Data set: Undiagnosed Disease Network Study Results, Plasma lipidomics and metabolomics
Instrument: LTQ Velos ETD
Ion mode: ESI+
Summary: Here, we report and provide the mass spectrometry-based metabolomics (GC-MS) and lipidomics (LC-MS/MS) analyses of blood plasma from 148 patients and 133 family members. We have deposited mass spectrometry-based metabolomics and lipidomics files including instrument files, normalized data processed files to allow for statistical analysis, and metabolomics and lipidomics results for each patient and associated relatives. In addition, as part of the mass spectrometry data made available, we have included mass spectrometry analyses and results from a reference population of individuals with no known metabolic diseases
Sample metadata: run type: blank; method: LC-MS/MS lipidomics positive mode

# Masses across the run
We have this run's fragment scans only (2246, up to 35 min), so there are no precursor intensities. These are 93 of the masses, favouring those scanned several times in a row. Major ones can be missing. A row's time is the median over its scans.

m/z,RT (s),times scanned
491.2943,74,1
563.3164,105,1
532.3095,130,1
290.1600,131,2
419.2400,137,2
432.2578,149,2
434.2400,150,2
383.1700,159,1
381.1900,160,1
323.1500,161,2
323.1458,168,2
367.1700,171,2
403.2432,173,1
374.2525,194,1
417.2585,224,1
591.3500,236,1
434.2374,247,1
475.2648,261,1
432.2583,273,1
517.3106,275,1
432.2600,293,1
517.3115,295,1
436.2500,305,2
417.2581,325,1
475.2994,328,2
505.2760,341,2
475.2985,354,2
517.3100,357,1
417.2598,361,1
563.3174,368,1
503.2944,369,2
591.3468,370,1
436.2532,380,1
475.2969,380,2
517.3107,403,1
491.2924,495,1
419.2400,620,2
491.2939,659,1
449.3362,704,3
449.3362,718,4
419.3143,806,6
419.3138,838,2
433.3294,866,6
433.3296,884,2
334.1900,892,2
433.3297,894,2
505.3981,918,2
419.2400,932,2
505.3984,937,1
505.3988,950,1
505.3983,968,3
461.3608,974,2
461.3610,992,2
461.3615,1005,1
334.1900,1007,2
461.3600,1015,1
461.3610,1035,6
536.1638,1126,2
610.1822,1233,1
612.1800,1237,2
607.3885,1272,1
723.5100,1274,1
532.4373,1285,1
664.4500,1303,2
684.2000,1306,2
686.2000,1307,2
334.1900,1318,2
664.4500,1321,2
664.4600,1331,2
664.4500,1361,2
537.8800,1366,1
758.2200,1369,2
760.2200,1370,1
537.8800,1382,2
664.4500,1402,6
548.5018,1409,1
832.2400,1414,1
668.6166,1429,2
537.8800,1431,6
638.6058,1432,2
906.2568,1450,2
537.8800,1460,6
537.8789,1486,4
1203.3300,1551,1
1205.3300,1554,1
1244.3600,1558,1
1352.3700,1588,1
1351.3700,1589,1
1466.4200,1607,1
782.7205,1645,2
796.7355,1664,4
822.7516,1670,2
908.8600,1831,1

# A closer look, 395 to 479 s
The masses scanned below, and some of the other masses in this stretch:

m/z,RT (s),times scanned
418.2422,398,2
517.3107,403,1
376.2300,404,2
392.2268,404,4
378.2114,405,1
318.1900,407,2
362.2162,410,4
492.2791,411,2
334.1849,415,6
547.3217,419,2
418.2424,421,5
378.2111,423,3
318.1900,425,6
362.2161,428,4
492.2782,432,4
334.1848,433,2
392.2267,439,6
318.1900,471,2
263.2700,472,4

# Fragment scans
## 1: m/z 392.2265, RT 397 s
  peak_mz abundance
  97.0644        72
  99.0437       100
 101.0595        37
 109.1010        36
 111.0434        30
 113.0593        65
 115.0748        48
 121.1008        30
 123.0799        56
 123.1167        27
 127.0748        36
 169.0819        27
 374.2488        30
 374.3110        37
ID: Ion formula probably C18H34NO8+.
Peak formulas, by exact mass: 127.0748: C7H11O2+ | 123.1167: C9H15+ | 123.0799: C8H11O+ | 121.1008: C9H13+ | 115.0748: C6H11O2+ | 113.0593: C6H9O2+ | 111.0434: C6H7O2+ | 109.1010: C8H13+ | 101.0595: C5H9O2+ | 99.0437: C5H7O2+ | 97.0644: C6H9O+

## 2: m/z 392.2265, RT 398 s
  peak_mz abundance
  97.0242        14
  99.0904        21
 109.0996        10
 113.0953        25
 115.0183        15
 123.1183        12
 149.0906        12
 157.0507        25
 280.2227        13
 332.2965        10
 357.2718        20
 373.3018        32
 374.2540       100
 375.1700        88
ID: Ion formula probably C18H34NO8+. This scan alone may not settle the call.

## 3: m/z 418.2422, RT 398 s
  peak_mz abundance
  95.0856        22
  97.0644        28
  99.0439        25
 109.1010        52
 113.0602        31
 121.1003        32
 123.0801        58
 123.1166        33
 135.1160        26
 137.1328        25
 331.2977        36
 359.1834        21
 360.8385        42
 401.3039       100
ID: Ion formula probably C20H36NO8+. This scan alone may not settle the call.
Peak formulas, by exact mass: 137.1328: C10H17+ | 135.1160: C10H15+ | 123.1166: C9H15+ | 123.0801: C8H11O+ | 121.1003: C9H13+ | 113.0602: C6H9O2+ | 109.1010: C8H13+ | 99.0439: C5H7O2+ | 97.0644: C6H9O+ | 95.0856: C7H11+

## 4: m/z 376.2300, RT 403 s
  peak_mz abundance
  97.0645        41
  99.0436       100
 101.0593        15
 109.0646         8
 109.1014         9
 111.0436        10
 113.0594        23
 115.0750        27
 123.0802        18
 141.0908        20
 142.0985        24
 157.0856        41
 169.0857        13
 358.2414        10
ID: Ranked ion formulas (unconfirmed): C16H35NNaO7+, score 0.73; C18H34NO7+, score 0.27. If right, neutral C16H35NO7, [M+Na]+. If C16H35NNaO7+: peaks explained: 169.0857 C9H13O3+, 157.0856 C8H13O3+, 141.0908 C8H13O2+, 123.0802 C8H11O+, 115.0750 C6H11O2+, 113.0594 C6H9O2+, 111.0436 C6H7O2+, 109.1014 C8H13+, 109.0646 C7H9O+, 101.0593 C5H9O2+, 99.0436 C5H7O2+, 97.0645 C6H9O+. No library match.

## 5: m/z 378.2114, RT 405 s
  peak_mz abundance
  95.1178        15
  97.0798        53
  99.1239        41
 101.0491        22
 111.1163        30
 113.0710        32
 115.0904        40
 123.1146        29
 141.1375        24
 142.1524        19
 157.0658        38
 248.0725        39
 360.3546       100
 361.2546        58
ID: Low-mass fragments fit 141.1375 C8H17N2+, 113.0710 C5H9N2O+, 111.1163 C8H15+. No formula scored well. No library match.

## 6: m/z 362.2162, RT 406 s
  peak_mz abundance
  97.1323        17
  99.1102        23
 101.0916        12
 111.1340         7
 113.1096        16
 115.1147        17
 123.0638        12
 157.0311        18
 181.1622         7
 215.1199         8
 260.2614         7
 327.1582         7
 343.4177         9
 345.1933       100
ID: The ion is C17H32NO7+. This scan alone may not settle the call.

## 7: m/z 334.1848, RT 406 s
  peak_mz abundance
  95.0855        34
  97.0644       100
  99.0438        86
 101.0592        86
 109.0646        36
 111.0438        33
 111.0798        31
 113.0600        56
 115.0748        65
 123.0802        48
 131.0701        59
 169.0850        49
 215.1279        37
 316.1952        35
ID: C15H28NO7+; most likely C15H24O7 as [M+NH4]+. No structure assigned. This scan alone may not settle the call.
Peak formulas, by exact mass: 215.1279: C11H19O4+ | 169.0850: C9H13O3+ | 131.0701: C6H11O3+ | 123.0802: C8H11O+ | 115.0748: C6H11O2+ | 113.0600: C6H9O2+ | 111.0798: C7H11O+ | 111.0438: C6H7O2+ | 109.0646: C7H9O+ | 101.0592: C5H9O2+ | 99.0438: C5H7O2+ | 97.0644: C6H9O+ | 95.0855: C7H11+

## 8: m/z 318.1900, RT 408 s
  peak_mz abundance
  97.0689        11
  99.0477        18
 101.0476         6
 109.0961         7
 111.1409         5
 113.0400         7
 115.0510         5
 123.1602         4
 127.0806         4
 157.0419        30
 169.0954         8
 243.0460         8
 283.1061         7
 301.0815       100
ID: The ion is C15H28NO6+. This scan alone may not settle the call. Some main peaks are unassigned, so the spectrum may be mixed.

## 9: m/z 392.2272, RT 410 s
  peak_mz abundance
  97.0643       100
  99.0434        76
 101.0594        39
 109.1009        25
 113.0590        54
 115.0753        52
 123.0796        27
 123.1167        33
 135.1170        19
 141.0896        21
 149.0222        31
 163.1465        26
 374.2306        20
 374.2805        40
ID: Ion formula probably C18H34NO8+. This scan alone may not settle the call.
Peak formulas, by exact mass: 149.0222: C8H5O3+ | 135.1170: C10H15+ | 123.1167: C9H15+ | 123.0796: C8H11O+ | 115.0753: C6H11O2+ | 113.0590: C6H9O2+ | 109.1009: C8H13+ | 101.0594: C5H9O2+ | 99.0434: C5H7O2+ | 97.0643: C6H9O+

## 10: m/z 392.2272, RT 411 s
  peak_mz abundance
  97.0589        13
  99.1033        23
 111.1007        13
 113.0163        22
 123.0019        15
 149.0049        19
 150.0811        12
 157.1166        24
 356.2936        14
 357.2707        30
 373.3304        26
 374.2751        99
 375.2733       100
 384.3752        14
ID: Ion formula probably C18H34NO8+. This scan alone may not settle the call.

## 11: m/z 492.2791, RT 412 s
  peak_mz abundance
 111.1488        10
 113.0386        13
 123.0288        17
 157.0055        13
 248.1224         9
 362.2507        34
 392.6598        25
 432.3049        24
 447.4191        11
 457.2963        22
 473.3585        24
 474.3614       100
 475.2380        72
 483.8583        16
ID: The ion is C23H42NO10+. This scan alone may not settle the call.

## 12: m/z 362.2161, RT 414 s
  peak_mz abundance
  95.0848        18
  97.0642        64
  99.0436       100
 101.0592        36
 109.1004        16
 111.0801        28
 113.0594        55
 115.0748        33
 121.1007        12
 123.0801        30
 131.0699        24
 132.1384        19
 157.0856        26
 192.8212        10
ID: C17H32NO7+; most likely C17H28O7 as [M+NH4]+. No structure assigned.
Peak formulas, by exact mass: 157.0856: C8H13O3+ | 131.0699: C6H11O3+ | 123.0801: C8H11O+ | 121.1007: C9H13+ | 115.0748: C6H11O2+ | 113.0594: C6H9O2+ | 111.0801: C7H11O+ | 109.1004: C8H13+ | 101.0592: C5H9O2+ | 99.0436: C5H7O2+ | 97.0642: C6H9O+ | 95.0848: C7H11+

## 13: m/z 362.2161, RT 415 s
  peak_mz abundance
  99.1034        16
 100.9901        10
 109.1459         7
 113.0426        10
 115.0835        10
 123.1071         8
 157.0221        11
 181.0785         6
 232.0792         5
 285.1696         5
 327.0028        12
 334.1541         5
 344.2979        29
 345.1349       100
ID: The ion is C17H32NO7+. This scan alone may not settle the call.

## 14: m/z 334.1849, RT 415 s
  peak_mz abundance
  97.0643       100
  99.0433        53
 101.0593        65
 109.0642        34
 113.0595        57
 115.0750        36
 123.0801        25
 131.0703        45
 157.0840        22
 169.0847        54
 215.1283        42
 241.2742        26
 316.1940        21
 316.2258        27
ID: C15H28NO7+; most likely C15H24O7 as [M+NH4]+. No structure assigned. This scan alone may not settle the call.
Peak formulas, by exact mass: 215.1283: C11H19O4+ | 169.0847: C9H13O3+ | 131.0703: C6H11O3+ | 123.0801: C8H11O+ | 115.0750: C6H11O2+ | 113.0595: C6H9O2+ | 109.0642: C7H9O+ | 101.0593: C5H9O2+ | 99.0433: C5H7O2+ | 97.0643: C6H9O+

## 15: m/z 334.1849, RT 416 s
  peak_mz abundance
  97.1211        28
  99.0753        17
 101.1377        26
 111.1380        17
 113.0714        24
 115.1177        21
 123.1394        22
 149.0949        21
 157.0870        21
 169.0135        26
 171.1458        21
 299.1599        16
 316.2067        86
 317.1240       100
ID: The ion is C15H28NO7+. This scan alone may not settle the call.

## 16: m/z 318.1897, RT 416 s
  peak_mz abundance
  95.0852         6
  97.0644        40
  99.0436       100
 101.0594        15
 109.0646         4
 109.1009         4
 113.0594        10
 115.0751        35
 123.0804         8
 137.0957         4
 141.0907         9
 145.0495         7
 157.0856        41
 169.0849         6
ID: C15H28NO6+; most likely C15H24O6 as [M+NH4]+. No structure assigned.
Structure candidates for C15H24O6 [M+NH4]+, most likely first: CC=COC1C(C2COC(C)(C)O2)OC2OC(C)(C)OC21 (0.11) | not listed (0.89)
Peak formulas, by exact mass: 169.0849: C9H13O3+ | 157.0856: C8H13O3+ | 145.0495: C6H9O4+ | 141.0907: C8H13O2+ | 137.0957: C9H13O+ | 123.0804: C8H11O+ | 115.0751: C6H11O2+ | 113.0594: C6H9O2+ | 109.1009: C8H13+ | 109.0646: C7H9O+ | 101.0594: C5H9O2+ | 99.0436: C5H7O2+ | 97.0644: C6H9O+ | 95.0852: C7H11+

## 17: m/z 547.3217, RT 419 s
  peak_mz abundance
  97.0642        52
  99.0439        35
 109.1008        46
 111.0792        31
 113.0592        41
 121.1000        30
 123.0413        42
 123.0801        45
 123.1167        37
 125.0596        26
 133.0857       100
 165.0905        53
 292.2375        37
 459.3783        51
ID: Low-mass fragments fit 123.1167 C9H15+, 109.1008 C8H13+. No formula scored well. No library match.

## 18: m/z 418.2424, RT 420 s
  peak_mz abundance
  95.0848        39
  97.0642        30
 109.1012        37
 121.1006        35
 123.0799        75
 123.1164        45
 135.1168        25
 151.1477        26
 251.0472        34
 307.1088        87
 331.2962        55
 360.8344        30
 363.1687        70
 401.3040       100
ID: Low-mass fragments fit 151.1477 C11H19+, 135.1168 C10H15+, 123.1164 C9H15+, 121.1006 C9H13+, 109.1012 C8H13+. No formula scored well. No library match.

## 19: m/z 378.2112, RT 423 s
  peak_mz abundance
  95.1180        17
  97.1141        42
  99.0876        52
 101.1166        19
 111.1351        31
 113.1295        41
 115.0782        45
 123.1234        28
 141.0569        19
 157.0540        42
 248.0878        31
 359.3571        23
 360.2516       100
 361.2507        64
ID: Ion formula probably C17H32NO8+. This scan alone may not settle the call.

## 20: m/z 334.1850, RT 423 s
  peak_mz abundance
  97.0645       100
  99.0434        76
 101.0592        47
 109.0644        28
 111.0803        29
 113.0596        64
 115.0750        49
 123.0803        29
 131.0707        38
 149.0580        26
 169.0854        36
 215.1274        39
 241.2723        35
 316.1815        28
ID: C15H28NO7+; most likely C15H24O7 as [M+NH4]+. No structure assigned. This scan alone may not settle the call.
Peak formulas, by exact mass: 215.1274: C11H19O4+ | 169.0854: C9H13O3+ | 131.0707: C6H11O3+ | 123.0803: C8H11O+ | 115.0750: C6H11O2+ | 113.0596: C6H9O2+ | 111.0803: C7H11O+ | 109.0644: C7H9O+ | 101.0592: C5H9O2+ | 99.0434: C5H7O2+ | 97.0645: C6H9O+

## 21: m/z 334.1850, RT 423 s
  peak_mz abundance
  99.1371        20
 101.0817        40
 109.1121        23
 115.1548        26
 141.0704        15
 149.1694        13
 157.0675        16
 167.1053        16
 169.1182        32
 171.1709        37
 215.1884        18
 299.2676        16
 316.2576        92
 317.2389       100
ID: Ion formula probably C15H28NO7+. This scan alone may not settle the call.

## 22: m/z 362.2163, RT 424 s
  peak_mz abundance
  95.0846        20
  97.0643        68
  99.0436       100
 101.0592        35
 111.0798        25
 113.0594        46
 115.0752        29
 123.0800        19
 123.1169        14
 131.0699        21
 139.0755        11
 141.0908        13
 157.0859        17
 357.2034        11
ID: C17H32NO7+; most likely C17H28O7 as [M+NH4]+. No structure assigned.
Peak formulas, by exact mass: 157.0859: C8H13O3+ | 141.0908: C8H13O2+ | 139.0755: C8H11O2+ | 131.0699: C6H11O3+ | 123.1169: C9H15+ | 123.0800: C8H11O+ | 115.0752: C6H11O2+ | 113.0594: C6H9O2+ | 111.0798: C7H11O+ | 101.0592: C5H9O2+ | 99.0436: C5H7O2+ | 97.0643: C6H9O+ | 95.0846: C7H11+

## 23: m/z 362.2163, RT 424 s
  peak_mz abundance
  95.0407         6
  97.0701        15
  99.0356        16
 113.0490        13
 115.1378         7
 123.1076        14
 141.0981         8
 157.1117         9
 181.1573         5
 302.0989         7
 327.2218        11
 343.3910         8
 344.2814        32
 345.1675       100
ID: The ion is C17H32NO7+. This scan alone may not settle the call.

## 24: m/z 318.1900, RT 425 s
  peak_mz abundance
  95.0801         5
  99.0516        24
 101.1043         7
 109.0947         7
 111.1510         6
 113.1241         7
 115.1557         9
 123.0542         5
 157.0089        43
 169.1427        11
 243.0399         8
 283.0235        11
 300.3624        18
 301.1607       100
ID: The ion is C15H28NO6+. This scan alone may not settle the call.

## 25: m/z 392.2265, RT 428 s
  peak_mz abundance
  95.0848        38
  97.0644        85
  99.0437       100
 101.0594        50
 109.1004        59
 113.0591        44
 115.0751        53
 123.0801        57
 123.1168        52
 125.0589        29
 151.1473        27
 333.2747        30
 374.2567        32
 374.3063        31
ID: Ion formula probably C18H34NO8+.
Peak formulas, by exact mass: 151.1473: C11H19+ | 125.0589: C7H9O2+ | 123.1168: C9H15+ | 123.0801: C8H11O+ | 115.0751: C6H11O2+ | 113.0591: C6H9O2+ | 109.1004: C8H13+ | 101.0594: C5H9O2+ | 99.0437: C5H7O2+ | 97.0644: C6H9O+ | 95.0848: C7H11+

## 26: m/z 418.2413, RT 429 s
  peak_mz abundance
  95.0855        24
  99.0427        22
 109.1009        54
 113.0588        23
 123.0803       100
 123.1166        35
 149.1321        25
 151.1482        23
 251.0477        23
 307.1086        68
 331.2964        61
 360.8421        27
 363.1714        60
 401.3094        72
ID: Low-mass fragments fit 151.1482 C11H19+, 149.1321 C11H17+, 123.1166 C9H15+, 109.1009 C8H13+, 95.0855 C7H11+. No formula scored well. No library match.

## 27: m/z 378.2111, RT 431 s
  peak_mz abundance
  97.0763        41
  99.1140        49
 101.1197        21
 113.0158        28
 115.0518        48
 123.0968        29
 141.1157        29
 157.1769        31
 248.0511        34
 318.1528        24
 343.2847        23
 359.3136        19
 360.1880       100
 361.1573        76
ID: Ion formula probably C17H32NO8+. This scan alone may not settle the call.

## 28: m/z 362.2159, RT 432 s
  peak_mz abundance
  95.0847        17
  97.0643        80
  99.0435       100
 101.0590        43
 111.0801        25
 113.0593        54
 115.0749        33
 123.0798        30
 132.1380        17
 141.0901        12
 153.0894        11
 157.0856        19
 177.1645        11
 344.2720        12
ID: C17H32NO7+; most likely C17H28O7 as [M+NH4]+. No structure assigned.
Peak formulas, by exact mass: 177.1645: C13H21+ | 157.0856: C8H13O3+ | 141.0901: C8H13O2+ | 123.0798: C8H11O+ | 115.0749: C6H11O2+ | 113.0593: C6H9O2+ | 111.0801: C7H11O+ | 101.0590: C5H9O2+ | 99.0435: C5H7O2+ | 97.0643: C6H9O+ | 95.0847: C7H11+

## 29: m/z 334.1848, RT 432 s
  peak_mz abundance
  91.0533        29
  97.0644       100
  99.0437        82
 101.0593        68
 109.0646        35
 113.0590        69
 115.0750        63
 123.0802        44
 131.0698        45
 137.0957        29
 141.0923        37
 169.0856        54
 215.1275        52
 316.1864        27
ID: C15H28NO7+; most likely C15H24O7 as [M+NH4]+. No structure assigned. This scan alone may not settle the call.
Peak formulas, by exact mass: 215.1275: C11H19O4+ | 169.0856: C9H13O3+ | 137.0957: C9H13O+ | 131.0698: C6H11O3+ | 123.0802: C8H11O+ | 115.0750: C6H11O2+ | 113.0590: C6H9O2+ | 109.0646: C7H9O+ | 101.0593: C5H9O2+ | 99.0437: C5H7O2+ | 97.0644: C6H9O+ | 91.0533: C7H7+

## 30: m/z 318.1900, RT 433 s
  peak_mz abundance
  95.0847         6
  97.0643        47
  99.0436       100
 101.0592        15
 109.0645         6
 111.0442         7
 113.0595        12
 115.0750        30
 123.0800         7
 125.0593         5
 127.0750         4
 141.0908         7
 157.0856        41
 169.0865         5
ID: C15H28NO6+; most likely C15H24O6 as [M+NH4]+. No structure assigned.
Structure candidates for C15H24O6 [M+NH4]+, most likely first: CC=COC1C(C2COC(C)(C)O2)OC2OC(C)(C)OC21 (0.11) | not listed (0.89)
Peak formulas, by exact mass: 169.0865: C9H13O3+ | 157.0856: C8H13O3+ | 141.0908: C8H13O2+ | 127.0750: C7H11O2+ | 125.0593: C7H9O2+ | 123.0800: C8H11O+ | 115.0750: C6H11O2+ | 113.0595: C6H9O2+ | 111.0442: C6H7O2+ | 109.0645: C7H9O+ | 101.0592: C5H9O2+ | 99.0436: C5H7O2+ | 97.0643: C6H9O+ | 95.0847: C7H11+

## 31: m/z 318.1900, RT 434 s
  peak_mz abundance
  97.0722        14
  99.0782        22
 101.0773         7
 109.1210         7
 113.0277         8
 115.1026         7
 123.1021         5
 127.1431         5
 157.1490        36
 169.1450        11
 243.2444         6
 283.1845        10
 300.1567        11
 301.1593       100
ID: The ion is C15H28NO6+. This scan alone may not settle the call.

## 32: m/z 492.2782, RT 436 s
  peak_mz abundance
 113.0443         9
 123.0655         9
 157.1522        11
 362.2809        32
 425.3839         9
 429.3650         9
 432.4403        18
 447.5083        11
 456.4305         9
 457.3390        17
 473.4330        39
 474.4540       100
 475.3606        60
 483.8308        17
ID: The ion is C23H42NO10+. This scan alone may not settle the call.

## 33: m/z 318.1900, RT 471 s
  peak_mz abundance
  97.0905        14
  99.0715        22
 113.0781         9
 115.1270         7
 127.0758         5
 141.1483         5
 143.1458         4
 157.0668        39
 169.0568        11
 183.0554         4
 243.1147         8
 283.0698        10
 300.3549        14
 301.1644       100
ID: C15H28NO6+; most likely C15H24O6 as [M+NH4]+. No structure assigned. This scan alone may not settle the call.
Peak formulas, by exact mass: 301.1644: C15H25O6+ loss of NH3 | 127.0758: C7H11O2+

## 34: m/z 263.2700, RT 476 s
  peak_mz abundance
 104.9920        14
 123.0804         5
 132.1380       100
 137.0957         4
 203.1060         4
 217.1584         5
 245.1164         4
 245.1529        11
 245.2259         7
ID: Ion formula probably C14H35N2O2+.
Peak formulas, by exact mass: 132.1380: C7H18NO+

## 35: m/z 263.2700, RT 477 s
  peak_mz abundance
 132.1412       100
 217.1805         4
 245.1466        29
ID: Ion formula probably C14H35N2O2+. This scan alone may not settle the call. Some main peaks are unassigned, so the spectrum may be mixed.

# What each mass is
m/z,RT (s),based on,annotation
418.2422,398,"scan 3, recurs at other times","tentatively C20H36NO8+ (perhaps background, or a peak's tail)"
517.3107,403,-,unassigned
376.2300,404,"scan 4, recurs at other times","unassigned (perhaps background, or a peak's tail)"
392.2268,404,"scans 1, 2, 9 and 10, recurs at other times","tentatively C18H34NO8+ (perhaps background, or a peak's tail)"
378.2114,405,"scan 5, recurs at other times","unassigned (perhaps background, or a peak's tail)"
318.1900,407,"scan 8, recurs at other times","probably C15H28NO6+ (the spectrum may be mixed) (perhaps background, or a peak's tail)"
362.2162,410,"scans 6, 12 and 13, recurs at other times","probably C17H28O7 [M+NH4]+ (perhaps background, or a peak's tail)"
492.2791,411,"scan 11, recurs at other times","probably C23H42NO10+ (perhaps background, or a peak's tail)"
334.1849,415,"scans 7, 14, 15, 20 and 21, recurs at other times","probably C15H24O7 [M+NH4]+ (perhaps background, or a peak's tail)"
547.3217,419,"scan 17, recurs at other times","unassigned (perhaps background, or a peak's tail)"
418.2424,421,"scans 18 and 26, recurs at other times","unassigned (perhaps background, or a peak's tail)"
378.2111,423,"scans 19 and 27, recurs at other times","tentatively C17H32NO8+ (perhaps background, or a peak's tail)"
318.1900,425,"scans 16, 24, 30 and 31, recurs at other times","probably C15H24O6 [M+NH4]+ (perhaps background, or a peak's tail)"
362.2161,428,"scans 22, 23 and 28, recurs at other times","probably C17H28O7 [M+NH4]+ (perhaps background, or a peak's tail)"
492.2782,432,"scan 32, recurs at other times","probably C23H42NO10+ (perhaps background, or a peak's tail)"
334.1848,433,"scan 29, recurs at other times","probably C15H24O7 [M+NH4]+ (perhaps background, or a peak's tail)"
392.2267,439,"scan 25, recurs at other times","tentatively C18H34NO8+ (perhaps background, or a peak's tail)"
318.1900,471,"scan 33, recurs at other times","probably C15H24O6 [M+NH4]+ (perhaps background, or a peak's tail)"
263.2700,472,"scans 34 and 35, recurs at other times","tentatively C14H35N2O2+ (perhaps background, or a peak's tail)"